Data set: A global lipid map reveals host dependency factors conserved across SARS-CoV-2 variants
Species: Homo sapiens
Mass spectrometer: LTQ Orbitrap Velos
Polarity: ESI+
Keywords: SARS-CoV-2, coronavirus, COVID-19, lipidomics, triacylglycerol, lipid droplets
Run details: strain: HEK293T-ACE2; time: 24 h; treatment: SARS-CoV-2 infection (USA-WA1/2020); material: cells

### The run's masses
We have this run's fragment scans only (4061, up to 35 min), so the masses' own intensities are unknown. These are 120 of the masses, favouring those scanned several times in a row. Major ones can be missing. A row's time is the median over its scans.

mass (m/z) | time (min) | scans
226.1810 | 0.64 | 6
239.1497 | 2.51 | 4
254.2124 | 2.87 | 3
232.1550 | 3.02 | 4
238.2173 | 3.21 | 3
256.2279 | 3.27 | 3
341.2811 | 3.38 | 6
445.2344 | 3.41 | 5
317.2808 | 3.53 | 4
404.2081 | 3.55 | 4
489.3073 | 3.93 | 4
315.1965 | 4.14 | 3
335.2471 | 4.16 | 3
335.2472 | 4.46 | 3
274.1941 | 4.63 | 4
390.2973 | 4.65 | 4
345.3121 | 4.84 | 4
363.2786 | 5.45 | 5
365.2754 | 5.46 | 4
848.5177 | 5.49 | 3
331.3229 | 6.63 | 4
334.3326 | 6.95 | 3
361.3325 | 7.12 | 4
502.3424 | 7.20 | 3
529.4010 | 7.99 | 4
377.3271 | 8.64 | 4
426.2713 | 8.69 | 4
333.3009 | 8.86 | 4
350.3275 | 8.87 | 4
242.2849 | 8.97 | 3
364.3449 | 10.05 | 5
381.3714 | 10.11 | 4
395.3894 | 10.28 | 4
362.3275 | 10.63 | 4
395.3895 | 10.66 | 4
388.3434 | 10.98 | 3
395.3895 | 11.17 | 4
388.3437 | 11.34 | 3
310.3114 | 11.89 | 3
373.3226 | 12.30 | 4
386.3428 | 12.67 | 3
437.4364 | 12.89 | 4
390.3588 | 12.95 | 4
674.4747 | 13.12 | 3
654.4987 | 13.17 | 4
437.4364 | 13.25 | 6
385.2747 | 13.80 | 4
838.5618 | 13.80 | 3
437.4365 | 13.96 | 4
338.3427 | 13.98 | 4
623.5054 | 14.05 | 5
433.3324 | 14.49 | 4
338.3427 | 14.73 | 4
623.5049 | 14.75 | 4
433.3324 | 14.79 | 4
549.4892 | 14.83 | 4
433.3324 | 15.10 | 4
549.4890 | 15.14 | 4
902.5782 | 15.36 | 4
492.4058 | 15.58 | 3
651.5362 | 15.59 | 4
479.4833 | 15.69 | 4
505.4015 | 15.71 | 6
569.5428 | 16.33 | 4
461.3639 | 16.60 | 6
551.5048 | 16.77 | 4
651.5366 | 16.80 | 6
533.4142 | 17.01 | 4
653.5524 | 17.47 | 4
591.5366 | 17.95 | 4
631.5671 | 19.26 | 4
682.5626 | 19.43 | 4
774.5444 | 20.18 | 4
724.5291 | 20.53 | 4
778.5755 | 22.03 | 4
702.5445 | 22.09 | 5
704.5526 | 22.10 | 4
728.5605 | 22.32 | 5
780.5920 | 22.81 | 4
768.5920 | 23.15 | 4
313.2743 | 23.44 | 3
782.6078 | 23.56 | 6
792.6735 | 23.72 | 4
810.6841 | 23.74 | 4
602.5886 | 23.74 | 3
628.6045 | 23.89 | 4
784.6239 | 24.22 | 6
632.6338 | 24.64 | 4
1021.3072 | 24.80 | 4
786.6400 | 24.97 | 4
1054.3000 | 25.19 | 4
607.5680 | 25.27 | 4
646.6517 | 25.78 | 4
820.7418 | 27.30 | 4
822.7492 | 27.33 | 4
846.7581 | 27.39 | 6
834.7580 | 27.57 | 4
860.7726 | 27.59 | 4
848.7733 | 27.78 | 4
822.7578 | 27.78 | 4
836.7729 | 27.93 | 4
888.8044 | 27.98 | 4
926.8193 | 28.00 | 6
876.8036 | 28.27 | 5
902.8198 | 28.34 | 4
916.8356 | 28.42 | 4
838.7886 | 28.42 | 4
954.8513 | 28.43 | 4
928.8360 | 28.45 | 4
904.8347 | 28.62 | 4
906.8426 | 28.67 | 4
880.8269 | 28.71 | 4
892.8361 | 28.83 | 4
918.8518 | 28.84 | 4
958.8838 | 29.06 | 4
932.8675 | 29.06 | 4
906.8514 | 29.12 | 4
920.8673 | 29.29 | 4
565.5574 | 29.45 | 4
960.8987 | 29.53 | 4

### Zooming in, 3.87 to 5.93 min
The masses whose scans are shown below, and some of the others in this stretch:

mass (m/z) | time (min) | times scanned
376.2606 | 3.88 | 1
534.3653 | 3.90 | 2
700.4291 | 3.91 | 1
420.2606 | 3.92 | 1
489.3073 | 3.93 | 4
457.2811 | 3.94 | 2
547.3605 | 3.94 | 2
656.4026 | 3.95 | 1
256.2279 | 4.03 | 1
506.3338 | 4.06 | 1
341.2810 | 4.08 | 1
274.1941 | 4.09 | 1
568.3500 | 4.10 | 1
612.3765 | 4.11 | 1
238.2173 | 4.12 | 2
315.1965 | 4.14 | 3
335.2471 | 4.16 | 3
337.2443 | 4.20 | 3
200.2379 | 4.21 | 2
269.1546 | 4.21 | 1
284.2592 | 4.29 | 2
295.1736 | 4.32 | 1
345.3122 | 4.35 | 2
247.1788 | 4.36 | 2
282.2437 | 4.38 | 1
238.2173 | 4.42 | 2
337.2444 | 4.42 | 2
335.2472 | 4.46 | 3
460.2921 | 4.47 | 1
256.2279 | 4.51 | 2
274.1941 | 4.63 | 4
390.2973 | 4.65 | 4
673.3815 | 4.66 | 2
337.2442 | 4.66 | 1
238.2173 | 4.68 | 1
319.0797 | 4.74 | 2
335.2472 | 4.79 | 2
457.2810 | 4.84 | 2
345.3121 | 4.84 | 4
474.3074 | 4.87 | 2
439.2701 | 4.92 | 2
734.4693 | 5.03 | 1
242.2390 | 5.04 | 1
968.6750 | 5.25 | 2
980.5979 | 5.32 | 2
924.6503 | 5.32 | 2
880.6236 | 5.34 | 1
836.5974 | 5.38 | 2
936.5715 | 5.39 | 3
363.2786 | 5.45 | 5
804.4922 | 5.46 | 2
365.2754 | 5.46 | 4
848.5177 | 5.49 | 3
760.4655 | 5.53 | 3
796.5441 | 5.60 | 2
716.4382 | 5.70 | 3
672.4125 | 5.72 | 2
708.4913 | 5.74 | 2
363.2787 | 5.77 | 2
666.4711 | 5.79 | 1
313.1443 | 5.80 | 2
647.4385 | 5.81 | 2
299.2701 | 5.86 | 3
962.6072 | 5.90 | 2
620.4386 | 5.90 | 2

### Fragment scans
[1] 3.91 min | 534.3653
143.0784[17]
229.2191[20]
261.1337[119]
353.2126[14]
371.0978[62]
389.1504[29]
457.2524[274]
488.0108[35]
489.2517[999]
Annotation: The ion is C27H52NO9+. A better scan would help confirm this. Much of the strong signal is not assigned to this ion.

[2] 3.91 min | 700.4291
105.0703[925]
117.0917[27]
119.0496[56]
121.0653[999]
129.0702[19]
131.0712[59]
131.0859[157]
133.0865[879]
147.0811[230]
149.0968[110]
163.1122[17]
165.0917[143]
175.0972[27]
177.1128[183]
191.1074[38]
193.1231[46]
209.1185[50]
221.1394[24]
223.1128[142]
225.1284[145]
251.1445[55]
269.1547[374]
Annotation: Likely formula C36H58O12 ([M+NH4]+, ion C36H62NO12+).
Peak assignments:
- 105.0703 = C8H9+
- 119.0496 = C8H7O+
- 121.0653 = C8H9O+
- 131.0712 = C6H11O3+
- 131.0859 = C10H11+
- 133.0865 = C6H13O3+
- 147.0811 = C10H11O+
- 149.0968 = C10H13O+
- 165.0917 = C10H13O2+
- 177.1128 = C8H17O4+
- 193.1231 = C12H17O2+
- 209.1185 = C12H17O3+
- 223.1128 = C16H15O+
- 225.1284 = C16H17O+
- 251.1445 = C18H19O+
- 269.1547 = C18H21O2+

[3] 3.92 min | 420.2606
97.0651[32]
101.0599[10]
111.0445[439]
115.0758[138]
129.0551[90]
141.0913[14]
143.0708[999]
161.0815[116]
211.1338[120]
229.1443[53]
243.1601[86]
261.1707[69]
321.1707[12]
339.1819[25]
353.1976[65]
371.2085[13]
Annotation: Likely formula C20H34O8 ([M+NH4]+, ion C20H38NO8+).
Chance of each structure for C20H34O8 [M+NH4]+:
- 17% COC(=O)CCCCC(=O)OCCCCCCOC(=O)CCCCC(=O)OC (in silico)
- 83% other
Peak assignments:
- 111.0445 = C6H7O2+
- 115.0758 = C6H11O2+
- 129.0551 = C6H9O3+
- 143.0708 = C7H11O3+
- 161.0815 = C7H13O4+
- 211.1338 = C12H19O3+
- 229.1443 = C12H21O4+
- 243.1601 = C13H23O4+
- 261.1707 = C13H25O5+
- 353.1976 = C19H29O6+

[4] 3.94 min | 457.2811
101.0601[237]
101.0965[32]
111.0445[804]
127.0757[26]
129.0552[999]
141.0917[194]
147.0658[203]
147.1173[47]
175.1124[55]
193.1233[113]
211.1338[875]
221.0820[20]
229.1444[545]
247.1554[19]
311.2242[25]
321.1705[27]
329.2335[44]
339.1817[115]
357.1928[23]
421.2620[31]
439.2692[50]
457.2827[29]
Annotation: Best ion formula, uncertain: C24H41O8+.
Peak assignments:
- 101.0601 = C5H9O2+
- 111.0445 = C6H7O2+
- 129.0552 = C6H9O3+
- 141.0917 = C8H13O2+
- 147.0658 = C6H11O4+
- 147.1173 = C11H15+
- 175.1124 = C12H15O+
- 193.1233 = C12H17O2+
- 211.1338 = C12H19O3+
- 229.1444 = C12H21O4+
- 329.2335 = C18H33O5+
- 339.1817 = C18H27O6+
- 439.2692 = C24H39O7+
- 457.2827 = C24H41O8+ precursor

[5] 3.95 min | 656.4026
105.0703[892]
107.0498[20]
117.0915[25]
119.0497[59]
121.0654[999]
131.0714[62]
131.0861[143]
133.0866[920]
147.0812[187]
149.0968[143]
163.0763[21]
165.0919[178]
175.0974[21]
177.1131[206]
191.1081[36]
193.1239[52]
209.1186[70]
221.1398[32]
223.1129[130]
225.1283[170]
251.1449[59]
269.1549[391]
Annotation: Likely formula C34H54O11 ([M+NH4]+, ion C34H58NO11+).
Chance of each structure for C34H54O11 [M+NH4]+:
- 8% CC(c1ccccc1)c1ccc(OCCOCCOCCOCCOCCOCCOCCOCCOCCOCCO)cc1 (in silico)
- 3% CC(c1ccccc1)c1ccccc1OCCOCCOCCOCCOCCOCCOCCOCCOCCOCCO (in silico)
- 89% other
Peak assignments:
- 105.0703 = C8H9+
- 119.0497 = C8H7O+
- 121.0654 = C8H9O+
- 131.0714 = C6H11O3+
- 131.0861 = C10H11+
- 133.0866 = C6H13O3+
- 147.0812 = C10H11O+
- 149.0968 = C10H13O+
- 165.0919 = C10H13O2+
- 177.1131 = C8H17O4+
- 193.1239 = C12H17O2+
- 209.1186 = C12H17O3+
- 223.1129 = C16H15O+
- 225.1283 = C16H17O+
- 251.1449 = C18H19O+
- 269.1549 = C18H21O2+

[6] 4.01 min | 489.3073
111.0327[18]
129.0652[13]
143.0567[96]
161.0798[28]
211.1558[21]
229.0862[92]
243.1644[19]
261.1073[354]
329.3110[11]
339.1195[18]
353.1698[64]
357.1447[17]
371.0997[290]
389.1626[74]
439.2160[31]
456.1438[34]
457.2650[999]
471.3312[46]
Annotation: Best ion formula, uncertain: C25H45O9+. A better scan would help confirm this. Much of the strong signal is not assigned to this ion.

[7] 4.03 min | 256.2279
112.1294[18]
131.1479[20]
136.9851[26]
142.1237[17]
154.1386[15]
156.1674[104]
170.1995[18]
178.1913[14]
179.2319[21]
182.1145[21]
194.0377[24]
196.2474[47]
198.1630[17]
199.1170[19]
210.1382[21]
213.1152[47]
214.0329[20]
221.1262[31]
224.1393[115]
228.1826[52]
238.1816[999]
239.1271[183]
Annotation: Best ion formula, uncertain: C15H30NO2+. Much of the strong signal is not assigned to this ion.

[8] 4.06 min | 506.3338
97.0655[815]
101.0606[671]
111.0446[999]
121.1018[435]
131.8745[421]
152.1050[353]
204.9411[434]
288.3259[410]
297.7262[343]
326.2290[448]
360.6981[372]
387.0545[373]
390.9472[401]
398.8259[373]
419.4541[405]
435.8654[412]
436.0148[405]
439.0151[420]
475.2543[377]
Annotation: Best ion formula, uncertain: C25H48NO9+. This ion alone may not settle the call. Much of the strong signal is not assigned to this ion.

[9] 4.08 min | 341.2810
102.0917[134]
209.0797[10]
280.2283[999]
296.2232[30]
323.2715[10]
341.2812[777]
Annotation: The ion is C19H37N2O3+.
Peak assignments:
- 102.0917 = C5H12NO+
- 280.2283 = C17H30NO2+
- 341.2812 = C19H37N2O3+ precursor

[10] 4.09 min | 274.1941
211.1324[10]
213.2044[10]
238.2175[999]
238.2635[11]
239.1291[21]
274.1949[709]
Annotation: Best ion formula, uncertain: C15H29ClNO+. A better scan would help confirm this.
Peak assignments:
- 238.2175 = C15H28NO+
- 274.1949 = C15H29ClNO+ precursor

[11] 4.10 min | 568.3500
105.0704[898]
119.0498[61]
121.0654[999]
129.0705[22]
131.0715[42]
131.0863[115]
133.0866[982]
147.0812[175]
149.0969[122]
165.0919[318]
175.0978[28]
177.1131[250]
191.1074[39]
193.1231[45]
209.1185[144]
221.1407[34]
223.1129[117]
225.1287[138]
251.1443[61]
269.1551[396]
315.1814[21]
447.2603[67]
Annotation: The ion is C30H50NO9+.
Peak assignments:
- 105.0704 = C8H9+
- 119.0498 = C8H7O+
- 121.0654 = C8H9O+
- 131.0715 = C6H11O3+
- 131.0863 = C10H11+
- 133.0866 = C6H13O3+
- 147.0812 = C10H11O+
- 149.0969 = C10H13O+
- 165.0919 = C10H13O2+
- 177.1131 = C8H17O4+
- 193.1231 = C12H17O2+
- 209.1185 = C12H17O3+
- 223.1129 = C16H15O+
- 225.1287 = C16H17O+
- 251.1443 = C18H19O+
- 269.1551 = C18H21O2+
- 447.2603 = C22H39O9+

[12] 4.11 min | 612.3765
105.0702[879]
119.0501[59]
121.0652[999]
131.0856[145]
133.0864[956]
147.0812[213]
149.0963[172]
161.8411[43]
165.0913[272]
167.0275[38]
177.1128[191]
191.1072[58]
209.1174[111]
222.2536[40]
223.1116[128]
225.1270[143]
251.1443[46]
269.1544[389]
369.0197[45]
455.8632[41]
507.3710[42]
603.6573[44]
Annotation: Likely formula C32H50O10 ([M+NH4]+, ion C32H54NO10+).
Chance of each structure for C32H50O10 [M+NH4]+:
- 9% CC(c1ccccc1)c1ccc(OCCOCCOCCOCCOCCOCCOCCOCCOCCO)cc1 (in silico)
- 3% OCCOCCOCCOCCOCCOCCOCCOCCOCCOc1ccccc1CCc1ccccc1 (in silico)
- 88% other
Peak assignments:
- 105.0702 = C8H9+
- 119.0501 = C8H7O+
- 121.0652 = C8H9O+
- 131.0856 = C10H11+
- 133.0864 = C6H13O3+
- 147.0812 = C10H11O+
- 149.0963 = C10H13O+
- 165.0913 = C10H13O2+
- 177.1128 = C8H17O4+
- 191.1072 = C12H15O2+
- 209.1174 = C12H17O3+
- 251.1443 = C18H19O+
- 269.1544 = C18H21O2+
- 507.3710 = C30H51O6+

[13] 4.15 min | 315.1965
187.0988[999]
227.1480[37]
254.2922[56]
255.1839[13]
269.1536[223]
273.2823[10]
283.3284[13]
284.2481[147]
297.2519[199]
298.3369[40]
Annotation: The ion is C20H27O3+. A better scan would help confirm this. Much of the strong signal is not assigned to this ion.

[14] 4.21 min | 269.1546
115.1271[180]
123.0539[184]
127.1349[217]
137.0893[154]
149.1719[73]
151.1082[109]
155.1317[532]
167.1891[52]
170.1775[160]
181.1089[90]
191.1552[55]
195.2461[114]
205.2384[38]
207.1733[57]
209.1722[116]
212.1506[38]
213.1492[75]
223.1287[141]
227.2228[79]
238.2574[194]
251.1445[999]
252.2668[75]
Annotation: Best ion formula, uncertain: C18H21O2+. Much of the strong signal is not assigned to this ion.

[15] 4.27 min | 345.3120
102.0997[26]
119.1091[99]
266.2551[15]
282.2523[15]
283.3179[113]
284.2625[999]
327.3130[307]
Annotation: Best ion formula, uncertain: C19H41N2O3+. A better scan would help confirm this. Much of the strong signal is not assigned to this ion.

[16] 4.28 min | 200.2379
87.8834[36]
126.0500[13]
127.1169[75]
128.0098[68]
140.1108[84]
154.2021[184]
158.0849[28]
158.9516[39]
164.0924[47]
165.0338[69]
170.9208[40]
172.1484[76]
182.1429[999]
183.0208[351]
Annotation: The ion is C13H30N+. Much of the strong signal is not assigned to this ion.

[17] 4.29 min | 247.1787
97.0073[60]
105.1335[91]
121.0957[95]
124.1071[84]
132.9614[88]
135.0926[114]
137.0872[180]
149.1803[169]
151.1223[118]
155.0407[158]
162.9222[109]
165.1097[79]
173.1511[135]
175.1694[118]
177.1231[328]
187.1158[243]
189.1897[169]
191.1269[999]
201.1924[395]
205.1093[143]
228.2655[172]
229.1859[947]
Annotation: Best ion formula, uncertain: C13H24N2NaO+. This ion alone may not settle the call. Much of the strong signal is not assigned to this ion.

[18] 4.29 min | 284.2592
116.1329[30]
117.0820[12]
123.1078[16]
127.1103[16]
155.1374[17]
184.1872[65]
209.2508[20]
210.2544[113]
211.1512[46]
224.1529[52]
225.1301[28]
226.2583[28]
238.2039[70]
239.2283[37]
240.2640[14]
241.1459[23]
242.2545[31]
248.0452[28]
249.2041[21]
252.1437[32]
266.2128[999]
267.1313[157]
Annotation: Best ion formula, uncertain: C17H34NO2+. Much of the strong signal is not assigned to this ion.

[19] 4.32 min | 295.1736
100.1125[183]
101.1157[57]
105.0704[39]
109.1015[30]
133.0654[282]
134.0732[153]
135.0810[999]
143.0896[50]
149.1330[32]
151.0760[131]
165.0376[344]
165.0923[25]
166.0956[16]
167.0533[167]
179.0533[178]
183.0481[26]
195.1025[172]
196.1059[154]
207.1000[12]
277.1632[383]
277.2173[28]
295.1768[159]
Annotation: Best ion formula, uncertain: C17H27O2S+.
Peak assignments:
- 133.0654 = C9H9O+
- 134.0732 = C9H10O+•
- 135.0810 = C9H11O+
- 143.0896 = C8H15S+
- 151.0760 = C9H11O2+
- 165.0376 = C9H9OS+
- 167.0533 = C9H11OS+
- 179.0533 = C10H11OS+
- 277.1632 = C17H25OS+
- 295.1768 = C17H27O2S+ precursor

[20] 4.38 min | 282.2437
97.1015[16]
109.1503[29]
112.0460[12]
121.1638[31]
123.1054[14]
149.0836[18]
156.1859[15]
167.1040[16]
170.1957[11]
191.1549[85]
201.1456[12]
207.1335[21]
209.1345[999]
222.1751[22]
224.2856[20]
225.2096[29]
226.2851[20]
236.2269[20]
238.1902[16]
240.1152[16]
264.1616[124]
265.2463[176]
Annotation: Best ion formula, uncertain: C17H32NO2+. A better scan would help confirm this. Much of the strong signal is not assigned to this ion.

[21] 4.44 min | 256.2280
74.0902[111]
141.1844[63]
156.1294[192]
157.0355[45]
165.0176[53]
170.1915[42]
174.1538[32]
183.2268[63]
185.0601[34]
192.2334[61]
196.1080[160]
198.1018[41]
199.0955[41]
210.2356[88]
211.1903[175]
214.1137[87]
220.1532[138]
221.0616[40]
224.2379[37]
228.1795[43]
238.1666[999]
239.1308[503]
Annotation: Best ion formula, uncertain: C15H30NO2+. Much of the strong signal is not assigned to this ion.

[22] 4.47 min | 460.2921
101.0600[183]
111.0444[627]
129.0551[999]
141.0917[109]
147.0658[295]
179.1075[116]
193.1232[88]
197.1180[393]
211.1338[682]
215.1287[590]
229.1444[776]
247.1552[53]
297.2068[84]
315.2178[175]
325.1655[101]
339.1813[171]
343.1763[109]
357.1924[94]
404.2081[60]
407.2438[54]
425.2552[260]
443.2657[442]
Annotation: Tentatively CC1(C)COC(=O)CCCCC(=O)OCCCCCCOC(=O)CCCCC(=O)OC1 or a related isomer (C23H38O8, [M+NH4]+).
Chance of each structure for C23H38O8 [M+NH4]+:
- 28% CC1(C)COC(=O)CCCCC(=O)OCCCCCCOC(=O)CCCCC(=O)OC1
- 6% CC1(C)CCOC(=O)CCCCC(=O)OCC(C)(C)COC(=O)CCCCC(=O)OC1 (in silico)
- 66% other
Peak assignments:
- 101.0600 = C5H9O2+
- 111.0444 = C6H7O2+
- 129.0551 = C6H9O3+
- 141.0917 = C8H13O2+
- 147.0658 = C6H11O4+
- 179.1075 = C11H15O2+
- 193.1232 = C12H17O2+
- 197.1180 = C11H17O3+
- 211.1338 = C12H19O3+
- 215.1287 = C11H19O4+
- 229.1444 = C12H21O4+
- 247.1552 = C12H23O5+
- 297.2068 = C17H29O4+
- 315.2178 = C17H31O5+
- 343.1763 = C17H27O7+
- 357.1924 = C18H29O7+
- 407.2438 = C23H35O6+
- 425.2552 = C23H37O7+
- 443.2657 = C23H39O8+

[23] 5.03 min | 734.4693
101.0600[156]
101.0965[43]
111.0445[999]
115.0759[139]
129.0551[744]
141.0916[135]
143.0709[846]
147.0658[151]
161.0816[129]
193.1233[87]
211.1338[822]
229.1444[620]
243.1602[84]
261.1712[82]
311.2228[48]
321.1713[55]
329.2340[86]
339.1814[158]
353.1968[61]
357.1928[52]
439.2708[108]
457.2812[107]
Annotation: Likely formula C37H64O13 ([M+NH4]+, ion C37H68NO13+).
Peak assignments:
- 101.0600 = C5H9O2+
- 101.0965 = C6H13O+
- 111.0445 = C6H7O2+
- 115.0759 = C6H11O2+
- 129.0551 = C6H9O3+
- 141.0916 = C8H13O2+
- 143.0709 = C7H11O3+
- 147.0658 = C6H11O4+
- 161.0816 = C7H13O4+
- 193.1233 = C12H17O2+
- 211.1338 = C12H19O3+
- 229.1444 = C12H21O4+
- 243.1602 = C13H23O4+
- 261.1712 = C13H25O5+
- 311.2228 = C18H31O4+
- 321.1713 = C18H25O5+
- 329.2340 = C18H33O5+
- 339.1814 = C18H27O6+
- 353.1968 = C19H29O6+
- 357.1928 = C18H29O7+
- 439.2708 = C24H39O7+
- 457.2812 = C24H41O8+

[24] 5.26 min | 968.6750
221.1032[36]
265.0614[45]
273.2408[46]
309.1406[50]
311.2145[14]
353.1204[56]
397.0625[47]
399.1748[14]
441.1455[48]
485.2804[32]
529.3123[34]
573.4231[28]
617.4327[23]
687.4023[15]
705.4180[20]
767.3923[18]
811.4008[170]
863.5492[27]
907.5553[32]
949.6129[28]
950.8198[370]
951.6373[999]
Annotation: The ion is C46H98NO19+. A better scan would help confirm this.

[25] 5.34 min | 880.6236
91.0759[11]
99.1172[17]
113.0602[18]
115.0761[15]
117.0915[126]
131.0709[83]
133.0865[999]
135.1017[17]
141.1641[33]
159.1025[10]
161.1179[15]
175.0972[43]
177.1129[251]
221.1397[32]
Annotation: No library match. Formula: undetermined. Fragments with one fitting formula: 133.0865 C6H13O3+, 131.0709 C6H11O3+, 117.0915 C6H13O2+. Commonly read as 133.0865 (polyethylene glycol unit), though other structures fit.

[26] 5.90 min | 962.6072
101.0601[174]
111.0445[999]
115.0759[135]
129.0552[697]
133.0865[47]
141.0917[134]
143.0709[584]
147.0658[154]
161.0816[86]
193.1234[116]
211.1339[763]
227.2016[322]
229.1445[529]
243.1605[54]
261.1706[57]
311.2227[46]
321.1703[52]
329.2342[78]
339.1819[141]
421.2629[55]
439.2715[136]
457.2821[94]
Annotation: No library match. Formula: undetermined. Fragments with one fitting formula: 161.0816 C7H13O4+, 147.0658 C6H11O4+, 143.0709 C7H11O3+, 141.0917 C8H13O2+, 129.0552 C6H9O3+, 115.0759 C6H11O2+, 111.0445 C6H7O2+, 101.0601 C5H9O2+.

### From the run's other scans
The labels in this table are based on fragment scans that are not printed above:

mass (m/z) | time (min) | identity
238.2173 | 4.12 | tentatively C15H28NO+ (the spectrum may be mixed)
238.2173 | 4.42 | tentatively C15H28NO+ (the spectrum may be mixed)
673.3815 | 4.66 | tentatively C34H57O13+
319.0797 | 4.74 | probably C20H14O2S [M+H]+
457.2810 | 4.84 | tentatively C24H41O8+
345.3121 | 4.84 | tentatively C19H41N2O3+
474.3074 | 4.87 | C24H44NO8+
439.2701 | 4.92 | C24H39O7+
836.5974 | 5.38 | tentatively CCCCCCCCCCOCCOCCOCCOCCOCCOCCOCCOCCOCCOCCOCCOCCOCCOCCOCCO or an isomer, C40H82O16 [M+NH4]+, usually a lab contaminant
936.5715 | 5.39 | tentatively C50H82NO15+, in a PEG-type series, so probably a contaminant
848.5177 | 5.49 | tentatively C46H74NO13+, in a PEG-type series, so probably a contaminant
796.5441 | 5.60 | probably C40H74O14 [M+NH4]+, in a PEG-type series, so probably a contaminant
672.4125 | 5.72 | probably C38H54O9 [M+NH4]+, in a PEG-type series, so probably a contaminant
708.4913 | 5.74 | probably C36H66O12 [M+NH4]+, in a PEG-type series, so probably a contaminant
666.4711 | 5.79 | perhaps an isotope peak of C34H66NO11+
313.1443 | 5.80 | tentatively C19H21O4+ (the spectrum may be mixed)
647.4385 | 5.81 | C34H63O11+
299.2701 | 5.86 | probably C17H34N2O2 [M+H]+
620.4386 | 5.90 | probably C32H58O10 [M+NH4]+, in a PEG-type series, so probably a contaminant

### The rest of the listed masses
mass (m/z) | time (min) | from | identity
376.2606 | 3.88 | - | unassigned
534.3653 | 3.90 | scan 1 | probably C27H52NO9+ (the spectrum may be mixed)
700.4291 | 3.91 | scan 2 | probably C36H58O12 [M+NH4]+, in a PEG-type series, so probably a contaminant
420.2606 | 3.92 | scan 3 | probably C20H34O8 [M+NH4]+
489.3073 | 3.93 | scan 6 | tentatively C25H45O9+ (the spectrum may be mixed)
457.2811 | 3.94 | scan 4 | tentatively C24H41O8+
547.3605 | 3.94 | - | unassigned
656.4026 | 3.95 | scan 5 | probably C34H54O11 [M+NH4]+, in a PEG-type series, so probably a contaminant
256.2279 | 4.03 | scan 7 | tentatively C15H30NO2+ (the spectrum may be mixed)
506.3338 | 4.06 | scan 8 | tentatively C25H48NO9+ (the spectrum may be mixed)
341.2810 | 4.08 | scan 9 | C19H37N2O3+
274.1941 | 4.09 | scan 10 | tentatively C15H29ClNO+
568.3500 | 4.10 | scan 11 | C30H50NO9+, in a PEG-type series, so probably a contaminant
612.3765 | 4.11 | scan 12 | probably C32H50O10 [M+NH4]+, in a PEG-type series, so probably a contaminant
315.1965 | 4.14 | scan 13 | probably C20H27O3+ (the spectrum may be mixed)
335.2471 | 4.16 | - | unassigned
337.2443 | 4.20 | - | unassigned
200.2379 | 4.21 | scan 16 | probably C13H30N+ (the spectrum may be mixed)
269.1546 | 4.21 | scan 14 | tentatively C18H21O2+ (the spectrum may be mixed)
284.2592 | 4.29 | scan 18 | tentatively C17H34NO2+ (the spectrum may be mixed)
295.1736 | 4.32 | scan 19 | tentatively C17H27O2S+
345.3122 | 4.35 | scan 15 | tentatively C19H41N2O3+ (the spectrum may be mixed)
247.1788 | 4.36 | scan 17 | tentatively C13H24N2NaO+ (the spectrum may be mixed)
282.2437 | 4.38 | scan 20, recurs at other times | tentatively C17H32NO2+ (the spectrum may be mixed) (perhaps background, or a peak's tail)
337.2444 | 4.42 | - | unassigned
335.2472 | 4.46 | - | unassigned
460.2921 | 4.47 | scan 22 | tentatively CC1(C)COC(=O)CCCCC(=O)OCCCCCCOC(=O)CCCCC(=O)OC1 or an isomer, C23H38O8 [M+NH4]+, usually a lab contaminant
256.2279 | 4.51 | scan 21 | tentatively C15H30NO2+ (the spectrum may be mixed)
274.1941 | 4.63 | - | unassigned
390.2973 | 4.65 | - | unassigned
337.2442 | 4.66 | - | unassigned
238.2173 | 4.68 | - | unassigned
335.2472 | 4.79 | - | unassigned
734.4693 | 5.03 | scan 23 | probably C37H64O13 [M+NH4]+
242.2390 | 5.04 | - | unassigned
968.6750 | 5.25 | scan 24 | probably C46H98NO19+
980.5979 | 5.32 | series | probably a PEG-type polymer or detergent, one of a series with steps of C2H4O
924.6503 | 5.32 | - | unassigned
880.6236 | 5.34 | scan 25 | unassigned
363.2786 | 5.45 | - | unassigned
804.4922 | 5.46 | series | probably a PEG-type polymer or detergent, one of a series with steps of C2H4O
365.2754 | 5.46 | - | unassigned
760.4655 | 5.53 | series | probably a PEG-type polymer or detergent, one of a series with steps of C2H4O
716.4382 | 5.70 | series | probably a PEG-type polymer or detergent, one of a series with steps of C2H4O
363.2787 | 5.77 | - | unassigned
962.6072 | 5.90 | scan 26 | unassigned